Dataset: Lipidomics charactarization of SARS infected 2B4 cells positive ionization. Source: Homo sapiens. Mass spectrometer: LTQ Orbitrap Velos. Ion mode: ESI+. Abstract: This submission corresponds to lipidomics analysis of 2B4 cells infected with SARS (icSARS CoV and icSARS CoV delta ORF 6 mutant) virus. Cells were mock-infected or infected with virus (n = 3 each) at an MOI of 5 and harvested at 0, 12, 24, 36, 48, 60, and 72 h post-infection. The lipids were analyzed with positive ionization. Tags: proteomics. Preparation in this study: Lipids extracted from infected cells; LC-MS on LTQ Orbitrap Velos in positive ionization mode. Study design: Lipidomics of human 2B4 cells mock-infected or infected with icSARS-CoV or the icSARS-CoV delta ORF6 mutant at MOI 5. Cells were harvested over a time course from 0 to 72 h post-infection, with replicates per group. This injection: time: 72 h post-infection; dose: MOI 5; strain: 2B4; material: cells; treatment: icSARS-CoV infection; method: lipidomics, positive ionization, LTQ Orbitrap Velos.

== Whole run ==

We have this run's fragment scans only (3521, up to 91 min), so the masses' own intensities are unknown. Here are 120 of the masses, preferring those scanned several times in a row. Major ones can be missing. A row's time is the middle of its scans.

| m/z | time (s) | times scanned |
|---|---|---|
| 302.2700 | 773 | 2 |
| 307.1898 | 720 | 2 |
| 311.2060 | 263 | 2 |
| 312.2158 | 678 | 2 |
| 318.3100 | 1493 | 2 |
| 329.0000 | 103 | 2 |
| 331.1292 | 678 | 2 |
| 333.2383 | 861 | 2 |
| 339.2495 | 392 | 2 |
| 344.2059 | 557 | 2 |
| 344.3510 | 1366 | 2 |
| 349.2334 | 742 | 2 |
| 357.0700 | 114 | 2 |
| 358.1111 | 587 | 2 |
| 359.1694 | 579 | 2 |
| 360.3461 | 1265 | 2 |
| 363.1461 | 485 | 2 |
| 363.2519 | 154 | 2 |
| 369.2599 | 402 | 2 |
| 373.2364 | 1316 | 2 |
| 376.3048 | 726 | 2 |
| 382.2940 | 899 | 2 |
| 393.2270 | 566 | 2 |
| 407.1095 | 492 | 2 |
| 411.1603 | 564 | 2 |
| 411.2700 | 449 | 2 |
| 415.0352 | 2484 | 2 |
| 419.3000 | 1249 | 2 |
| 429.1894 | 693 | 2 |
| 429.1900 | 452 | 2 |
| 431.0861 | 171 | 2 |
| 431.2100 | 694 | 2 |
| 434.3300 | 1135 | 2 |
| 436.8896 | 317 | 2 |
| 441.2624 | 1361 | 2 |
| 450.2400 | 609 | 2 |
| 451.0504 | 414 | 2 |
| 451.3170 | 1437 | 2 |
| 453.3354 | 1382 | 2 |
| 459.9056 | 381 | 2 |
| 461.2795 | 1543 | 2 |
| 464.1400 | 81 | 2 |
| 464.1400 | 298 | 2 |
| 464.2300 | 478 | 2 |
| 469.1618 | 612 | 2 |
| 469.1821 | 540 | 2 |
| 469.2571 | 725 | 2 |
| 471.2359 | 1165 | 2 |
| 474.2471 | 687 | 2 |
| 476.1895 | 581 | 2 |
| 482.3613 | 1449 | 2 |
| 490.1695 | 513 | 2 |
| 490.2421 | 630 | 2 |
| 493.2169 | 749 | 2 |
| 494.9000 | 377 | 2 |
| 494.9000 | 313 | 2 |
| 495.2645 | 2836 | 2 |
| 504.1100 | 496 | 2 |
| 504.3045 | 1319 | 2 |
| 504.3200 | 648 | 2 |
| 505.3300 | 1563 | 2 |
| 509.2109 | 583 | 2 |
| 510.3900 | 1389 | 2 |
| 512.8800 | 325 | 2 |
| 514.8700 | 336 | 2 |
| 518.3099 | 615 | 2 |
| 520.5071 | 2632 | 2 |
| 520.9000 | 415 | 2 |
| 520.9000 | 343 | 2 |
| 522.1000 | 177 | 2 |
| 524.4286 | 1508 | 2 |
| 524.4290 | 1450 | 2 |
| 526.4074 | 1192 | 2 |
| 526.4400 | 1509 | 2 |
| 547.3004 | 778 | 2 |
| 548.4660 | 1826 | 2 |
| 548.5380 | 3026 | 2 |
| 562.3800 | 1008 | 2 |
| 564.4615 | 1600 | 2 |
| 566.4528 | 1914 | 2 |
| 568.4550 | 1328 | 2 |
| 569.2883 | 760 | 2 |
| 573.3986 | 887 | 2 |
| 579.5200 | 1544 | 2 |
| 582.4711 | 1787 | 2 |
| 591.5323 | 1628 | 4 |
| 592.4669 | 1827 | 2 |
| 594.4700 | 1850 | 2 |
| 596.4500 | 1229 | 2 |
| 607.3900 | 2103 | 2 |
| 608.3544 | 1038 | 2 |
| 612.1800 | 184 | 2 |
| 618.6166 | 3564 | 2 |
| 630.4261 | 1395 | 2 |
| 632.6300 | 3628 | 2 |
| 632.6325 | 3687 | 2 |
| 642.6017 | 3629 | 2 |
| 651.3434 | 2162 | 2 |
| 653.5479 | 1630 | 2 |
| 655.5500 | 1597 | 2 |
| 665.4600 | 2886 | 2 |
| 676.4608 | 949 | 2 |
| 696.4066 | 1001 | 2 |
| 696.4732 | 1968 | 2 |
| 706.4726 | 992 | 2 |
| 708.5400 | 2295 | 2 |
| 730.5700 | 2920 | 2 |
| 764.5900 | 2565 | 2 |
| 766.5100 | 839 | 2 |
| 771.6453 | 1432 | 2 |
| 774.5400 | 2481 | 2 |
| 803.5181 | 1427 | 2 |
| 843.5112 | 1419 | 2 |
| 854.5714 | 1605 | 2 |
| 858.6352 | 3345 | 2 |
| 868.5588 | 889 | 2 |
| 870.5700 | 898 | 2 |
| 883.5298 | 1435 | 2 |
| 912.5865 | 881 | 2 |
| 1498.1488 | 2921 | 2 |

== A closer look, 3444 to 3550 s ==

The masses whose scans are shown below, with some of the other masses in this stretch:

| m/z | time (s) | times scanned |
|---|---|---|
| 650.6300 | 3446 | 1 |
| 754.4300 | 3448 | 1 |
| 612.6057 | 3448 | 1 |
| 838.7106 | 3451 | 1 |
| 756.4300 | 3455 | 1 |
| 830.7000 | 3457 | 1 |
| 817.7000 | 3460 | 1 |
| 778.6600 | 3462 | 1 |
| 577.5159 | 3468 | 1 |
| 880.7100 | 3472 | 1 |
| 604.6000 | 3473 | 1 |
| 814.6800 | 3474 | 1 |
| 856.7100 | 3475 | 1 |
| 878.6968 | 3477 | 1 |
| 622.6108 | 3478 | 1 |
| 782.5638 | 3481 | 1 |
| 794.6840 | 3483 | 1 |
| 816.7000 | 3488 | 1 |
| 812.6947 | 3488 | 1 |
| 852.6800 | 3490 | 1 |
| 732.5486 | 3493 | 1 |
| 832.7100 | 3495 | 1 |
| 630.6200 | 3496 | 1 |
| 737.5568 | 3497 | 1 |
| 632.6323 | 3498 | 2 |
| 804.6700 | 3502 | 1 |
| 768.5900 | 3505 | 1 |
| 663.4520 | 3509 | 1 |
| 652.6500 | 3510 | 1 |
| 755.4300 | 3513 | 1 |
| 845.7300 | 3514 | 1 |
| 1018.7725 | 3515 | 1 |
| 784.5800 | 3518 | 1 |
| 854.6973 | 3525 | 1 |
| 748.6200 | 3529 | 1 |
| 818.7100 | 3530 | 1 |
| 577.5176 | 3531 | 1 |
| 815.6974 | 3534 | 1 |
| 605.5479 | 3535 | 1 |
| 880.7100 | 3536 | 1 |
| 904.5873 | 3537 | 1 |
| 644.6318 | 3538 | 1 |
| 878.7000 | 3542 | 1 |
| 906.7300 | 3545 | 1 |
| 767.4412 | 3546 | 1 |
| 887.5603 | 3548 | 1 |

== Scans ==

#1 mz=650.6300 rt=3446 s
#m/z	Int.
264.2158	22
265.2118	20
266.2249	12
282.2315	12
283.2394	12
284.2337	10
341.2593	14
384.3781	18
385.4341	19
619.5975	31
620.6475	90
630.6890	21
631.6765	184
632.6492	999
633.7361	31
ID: Likely inorganic or metal-containing ion. Estimated probability 0.65.

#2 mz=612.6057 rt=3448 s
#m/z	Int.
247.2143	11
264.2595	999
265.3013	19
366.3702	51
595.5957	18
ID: Tentative composition C42H78NO+. This ion alone may not settle the call. Some main peaks are unassigned, so the spectrum may be mixed.

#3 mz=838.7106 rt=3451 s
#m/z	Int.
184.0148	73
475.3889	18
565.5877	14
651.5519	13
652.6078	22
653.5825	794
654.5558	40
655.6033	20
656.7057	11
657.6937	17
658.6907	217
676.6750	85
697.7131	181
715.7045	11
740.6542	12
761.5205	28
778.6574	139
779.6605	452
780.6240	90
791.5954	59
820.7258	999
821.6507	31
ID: Tentative composition C50H96NO8+. This scan alone may not settle the call.

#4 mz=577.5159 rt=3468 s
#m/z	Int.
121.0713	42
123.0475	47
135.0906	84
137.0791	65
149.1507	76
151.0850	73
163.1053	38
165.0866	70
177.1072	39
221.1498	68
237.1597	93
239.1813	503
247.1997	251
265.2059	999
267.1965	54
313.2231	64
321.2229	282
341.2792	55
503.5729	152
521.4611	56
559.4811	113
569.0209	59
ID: Tentative composition C37H69O4+. This scan alone may not settle the call.

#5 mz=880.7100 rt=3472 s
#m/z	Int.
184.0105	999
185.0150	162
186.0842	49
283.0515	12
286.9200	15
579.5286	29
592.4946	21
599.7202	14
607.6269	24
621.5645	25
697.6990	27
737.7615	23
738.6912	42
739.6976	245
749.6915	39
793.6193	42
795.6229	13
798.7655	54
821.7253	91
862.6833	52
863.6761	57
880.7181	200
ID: Composition C52H99NO7P+; not identified further. This scan alone may not settle the call. Some main peaks are unassigned, so the spectrum may be mixed.

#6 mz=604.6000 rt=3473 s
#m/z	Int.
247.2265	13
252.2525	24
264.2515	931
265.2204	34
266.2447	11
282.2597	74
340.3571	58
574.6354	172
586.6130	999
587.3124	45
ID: Likely inorganic or metal-containing ion. Estimated probability 0.80.

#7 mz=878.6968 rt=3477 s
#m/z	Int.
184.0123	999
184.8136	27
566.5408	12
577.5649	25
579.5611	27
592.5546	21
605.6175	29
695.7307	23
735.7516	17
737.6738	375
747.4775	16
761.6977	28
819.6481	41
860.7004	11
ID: Tentative composition C52H97NO7P+. This scan alone may not settle the call. Estimated probability 0.64.

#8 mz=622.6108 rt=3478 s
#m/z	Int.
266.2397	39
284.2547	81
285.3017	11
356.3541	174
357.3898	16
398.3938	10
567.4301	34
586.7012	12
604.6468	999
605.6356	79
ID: Composition C40H80NO3+; not identified further. This scan alone may not settle the call.

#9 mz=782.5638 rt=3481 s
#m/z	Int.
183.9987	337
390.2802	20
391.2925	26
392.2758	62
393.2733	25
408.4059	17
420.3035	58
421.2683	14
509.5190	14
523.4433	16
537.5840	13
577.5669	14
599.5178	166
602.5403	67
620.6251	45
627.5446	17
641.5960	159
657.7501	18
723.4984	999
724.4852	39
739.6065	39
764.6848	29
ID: Tentative composition C42H82NNaO8P+.

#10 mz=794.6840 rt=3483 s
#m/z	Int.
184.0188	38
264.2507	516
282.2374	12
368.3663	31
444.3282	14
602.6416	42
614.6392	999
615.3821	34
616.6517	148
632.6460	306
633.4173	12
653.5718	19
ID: Tentative composition C48H92NO7+. This scan alone may not settle the call.

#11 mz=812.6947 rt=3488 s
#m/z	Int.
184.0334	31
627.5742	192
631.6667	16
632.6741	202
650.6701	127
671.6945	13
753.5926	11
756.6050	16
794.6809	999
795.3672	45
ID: Probably HexCer 42:1;O2, C48H93NO8, as [M+H]+. Estimated probability 0.72.
Peak assignments: 794.6809: C48H92NO7+ loss of H2O; 650.6701: C47H86+•

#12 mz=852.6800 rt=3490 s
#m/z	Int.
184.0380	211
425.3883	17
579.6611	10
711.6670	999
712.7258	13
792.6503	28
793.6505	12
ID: Probably PC O-42:4, C50H94NO7P, as [M+H]+. This scan alone may not settle the call. Estimated probability 0.74.
Peak assignments: 711.6670: C48H87O3+ loss of C2H8NO4P; 184.0380: C11H6NO2+

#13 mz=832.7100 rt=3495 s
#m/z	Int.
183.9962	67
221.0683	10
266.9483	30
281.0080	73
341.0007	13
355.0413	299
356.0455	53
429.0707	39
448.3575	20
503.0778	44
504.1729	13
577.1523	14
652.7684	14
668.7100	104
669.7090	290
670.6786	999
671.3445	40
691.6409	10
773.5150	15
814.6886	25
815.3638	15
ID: Tentative composition C48H96NO9+. What was isolated is the M+2 isotope of that ion.

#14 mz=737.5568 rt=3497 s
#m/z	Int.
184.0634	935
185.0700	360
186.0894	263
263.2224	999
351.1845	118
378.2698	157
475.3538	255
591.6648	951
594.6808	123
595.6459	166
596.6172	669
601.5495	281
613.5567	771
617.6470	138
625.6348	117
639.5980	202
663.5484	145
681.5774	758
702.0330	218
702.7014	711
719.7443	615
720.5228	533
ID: Tentative composition C42H78N2O6P+. This scan alone may not settle the call.

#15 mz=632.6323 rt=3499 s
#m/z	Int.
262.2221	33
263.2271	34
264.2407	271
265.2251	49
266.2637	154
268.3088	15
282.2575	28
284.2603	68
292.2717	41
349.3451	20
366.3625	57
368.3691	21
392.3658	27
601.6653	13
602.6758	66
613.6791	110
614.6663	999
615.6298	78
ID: Composition C42H82NO2+; not identified further. This scan alone may not settle the call.

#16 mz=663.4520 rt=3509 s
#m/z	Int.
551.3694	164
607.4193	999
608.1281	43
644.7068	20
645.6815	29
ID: Composition C42H64O4P+; not identified further. This scan alone may not settle the call. Some main peaks are unassigned, so the spectrum may be mixed.

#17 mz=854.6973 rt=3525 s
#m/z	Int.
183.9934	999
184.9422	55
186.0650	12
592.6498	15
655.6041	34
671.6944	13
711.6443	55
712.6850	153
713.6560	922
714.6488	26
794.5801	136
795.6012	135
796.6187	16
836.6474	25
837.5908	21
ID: Tentative composition C50H97NO7P+. This scan alone may not settle the call. Estimated probability 0.73.
Peak assignments: 713.6560: C44H90O4P+ loss of C6H7NO3

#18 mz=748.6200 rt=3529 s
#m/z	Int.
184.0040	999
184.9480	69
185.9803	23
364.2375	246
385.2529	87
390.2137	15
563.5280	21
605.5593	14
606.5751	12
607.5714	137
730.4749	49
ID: Tentative composition C42H87NO7P+. This scan alone may not settle the call.

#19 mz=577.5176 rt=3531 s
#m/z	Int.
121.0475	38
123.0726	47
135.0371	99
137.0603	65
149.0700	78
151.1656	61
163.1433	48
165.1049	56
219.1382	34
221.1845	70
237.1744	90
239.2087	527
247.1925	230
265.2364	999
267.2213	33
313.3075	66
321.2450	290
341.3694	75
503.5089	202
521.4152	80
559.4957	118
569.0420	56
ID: Composition C37H69O4+; not identified further. This scan alone may not settle the call.

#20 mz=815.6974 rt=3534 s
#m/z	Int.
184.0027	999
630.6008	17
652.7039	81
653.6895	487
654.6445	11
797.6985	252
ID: Tentative composition C47H96N2O6P+.

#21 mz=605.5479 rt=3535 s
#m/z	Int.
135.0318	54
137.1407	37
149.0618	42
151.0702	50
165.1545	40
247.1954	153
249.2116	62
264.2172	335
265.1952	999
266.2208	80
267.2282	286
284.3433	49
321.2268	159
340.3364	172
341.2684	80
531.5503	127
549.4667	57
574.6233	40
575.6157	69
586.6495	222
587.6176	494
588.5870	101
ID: Tentative composition C39H73O4+. This scan alone may not settle the call.

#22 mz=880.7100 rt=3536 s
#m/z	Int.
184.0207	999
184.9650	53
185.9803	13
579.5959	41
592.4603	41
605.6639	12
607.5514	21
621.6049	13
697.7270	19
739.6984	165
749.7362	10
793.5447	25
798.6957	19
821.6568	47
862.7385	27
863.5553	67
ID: Tentative composition C52H99NO7P+. Some main peaks are unassigned, so the spectrum may be mixed.

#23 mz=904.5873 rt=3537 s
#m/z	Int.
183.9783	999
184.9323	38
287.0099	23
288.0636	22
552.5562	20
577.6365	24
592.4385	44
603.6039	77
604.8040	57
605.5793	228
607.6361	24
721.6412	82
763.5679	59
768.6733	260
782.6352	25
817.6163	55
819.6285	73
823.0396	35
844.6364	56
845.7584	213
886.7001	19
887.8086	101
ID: Tentative composition C47H87NO13P+. Estimated probability 0.59. Likely class: Glycerophospholipids.
Peak assignments: 763.5679: C45H79O9+ loss of C2H8NO4P; 603.6039: C41H79O2+; 592.4385: C31H62NO9+

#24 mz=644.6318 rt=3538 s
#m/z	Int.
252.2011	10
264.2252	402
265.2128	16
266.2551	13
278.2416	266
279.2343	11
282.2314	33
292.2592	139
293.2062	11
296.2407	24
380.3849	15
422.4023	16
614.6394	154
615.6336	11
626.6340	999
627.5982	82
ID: Tentative composition C43H82NO2+. This scan alone may not settle the call. Some main peaks are unassigned, so the spectrum may be mixed.

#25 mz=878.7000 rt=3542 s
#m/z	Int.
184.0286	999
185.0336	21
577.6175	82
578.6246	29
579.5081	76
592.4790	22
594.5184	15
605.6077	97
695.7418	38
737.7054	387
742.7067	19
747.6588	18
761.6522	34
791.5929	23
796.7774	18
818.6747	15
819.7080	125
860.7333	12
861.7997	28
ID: Tentative composition C49H98N3NaO6P+. This ion alone may not settle the call. Estimated probability 0.53.
Peak assignments: 819.7080: C48H97N2NaO4P+ loss of CHNO2

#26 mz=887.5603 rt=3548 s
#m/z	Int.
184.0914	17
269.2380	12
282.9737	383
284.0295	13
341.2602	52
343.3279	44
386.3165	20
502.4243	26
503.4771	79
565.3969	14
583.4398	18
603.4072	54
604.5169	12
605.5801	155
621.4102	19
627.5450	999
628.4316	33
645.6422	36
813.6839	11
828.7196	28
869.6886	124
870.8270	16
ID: Tentatively the lipid PI 38:4 (C47H83O13P, [M+H]+). This scan alone may not settle the call. Estimated probability 0.62.
Peak assignments: 627.5450: C38H76O4P+; 603.4072: C32H59O10+

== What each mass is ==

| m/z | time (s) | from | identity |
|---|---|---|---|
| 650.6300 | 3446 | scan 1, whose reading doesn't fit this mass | unknown |
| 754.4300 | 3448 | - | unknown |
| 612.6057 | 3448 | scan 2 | tentatively C42H78NO+ (the spectrum may be mixed) |
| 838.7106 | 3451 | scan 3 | tentatively C50H96NO8+ |
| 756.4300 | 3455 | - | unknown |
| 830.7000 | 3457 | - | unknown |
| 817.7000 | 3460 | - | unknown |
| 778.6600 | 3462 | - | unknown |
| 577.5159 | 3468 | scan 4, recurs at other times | tentatively C37H69O4+ (perhaps background, or a peak's tail) |
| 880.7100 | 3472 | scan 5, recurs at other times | probably C52H99NO7P+ (the spectrum may be mixed) (perhaps background, or a peak's tail) |
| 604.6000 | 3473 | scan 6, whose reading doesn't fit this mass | unknown |
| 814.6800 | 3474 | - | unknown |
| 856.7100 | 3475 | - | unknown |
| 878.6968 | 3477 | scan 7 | tentatively C52H97NO7P+ |
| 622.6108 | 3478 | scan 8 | probably C40H80NO3+ |
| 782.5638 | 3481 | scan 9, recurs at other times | tentatively C42H82NNaO8P+ (perhaps background, or a peak's tail) |
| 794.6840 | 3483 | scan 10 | tentatively C48H92NO7+ |
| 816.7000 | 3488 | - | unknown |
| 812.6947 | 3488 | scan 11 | likely HexCer 42:1;O2, C48H93NO8 [M+H]+ |
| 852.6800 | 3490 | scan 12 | likely PC O-42:4, C50H94NO7P [M+H]+ |
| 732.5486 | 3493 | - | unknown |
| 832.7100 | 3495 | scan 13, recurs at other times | perhaps an isotope peak of C48H96NO9+ (perhaps background, or a peak's tail) |
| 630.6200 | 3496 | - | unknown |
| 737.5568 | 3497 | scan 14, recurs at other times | tentatively C42H78N2O6P+ (perhaps background, or a peak's tail) |
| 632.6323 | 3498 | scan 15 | probably C42H82NO2+ |
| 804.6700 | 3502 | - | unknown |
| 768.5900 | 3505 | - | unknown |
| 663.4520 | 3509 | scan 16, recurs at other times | probably C42H64O4P+ (the spectrum may be mixed) (perhaps background, or a peak's tail) |
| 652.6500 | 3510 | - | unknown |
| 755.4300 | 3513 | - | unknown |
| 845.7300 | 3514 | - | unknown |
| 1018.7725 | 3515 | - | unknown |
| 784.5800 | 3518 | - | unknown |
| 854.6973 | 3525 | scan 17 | tentatively C50H97NO7P+ |
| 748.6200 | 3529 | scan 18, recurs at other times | tentatively C42H87NO7P+ (perhaps background, or a peak's tail) |
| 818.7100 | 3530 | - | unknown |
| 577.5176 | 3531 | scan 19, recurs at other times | probably C37H69O4+ (perhaps background, or a peak's tail) |
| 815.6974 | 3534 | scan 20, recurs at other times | tentatively C47H96N2O6P+ (perhaps background, or a peak's tail) |
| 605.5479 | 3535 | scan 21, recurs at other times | tentatively C39H73O4+ (perhaps background, or a peak's tail) |
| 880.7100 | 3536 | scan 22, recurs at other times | tentatively C52H99NO7P+ (the spectrum may be mixed) (perhaps background, or a peak's tail) |
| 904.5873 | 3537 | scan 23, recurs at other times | tentatively C47H87NO13P+ (perhaps background, or a peak's tail) |
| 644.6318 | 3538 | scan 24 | tentatively C43H82NO2+ (the spectrum may be mixed) |
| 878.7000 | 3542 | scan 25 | tentatively C49H98N3NaO6P+ |
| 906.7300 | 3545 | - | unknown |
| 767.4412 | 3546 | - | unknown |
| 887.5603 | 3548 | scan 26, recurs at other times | tentatively PI 38:4, C47H83O13P [M+H]+ (perhaps background, or a peak's tail) |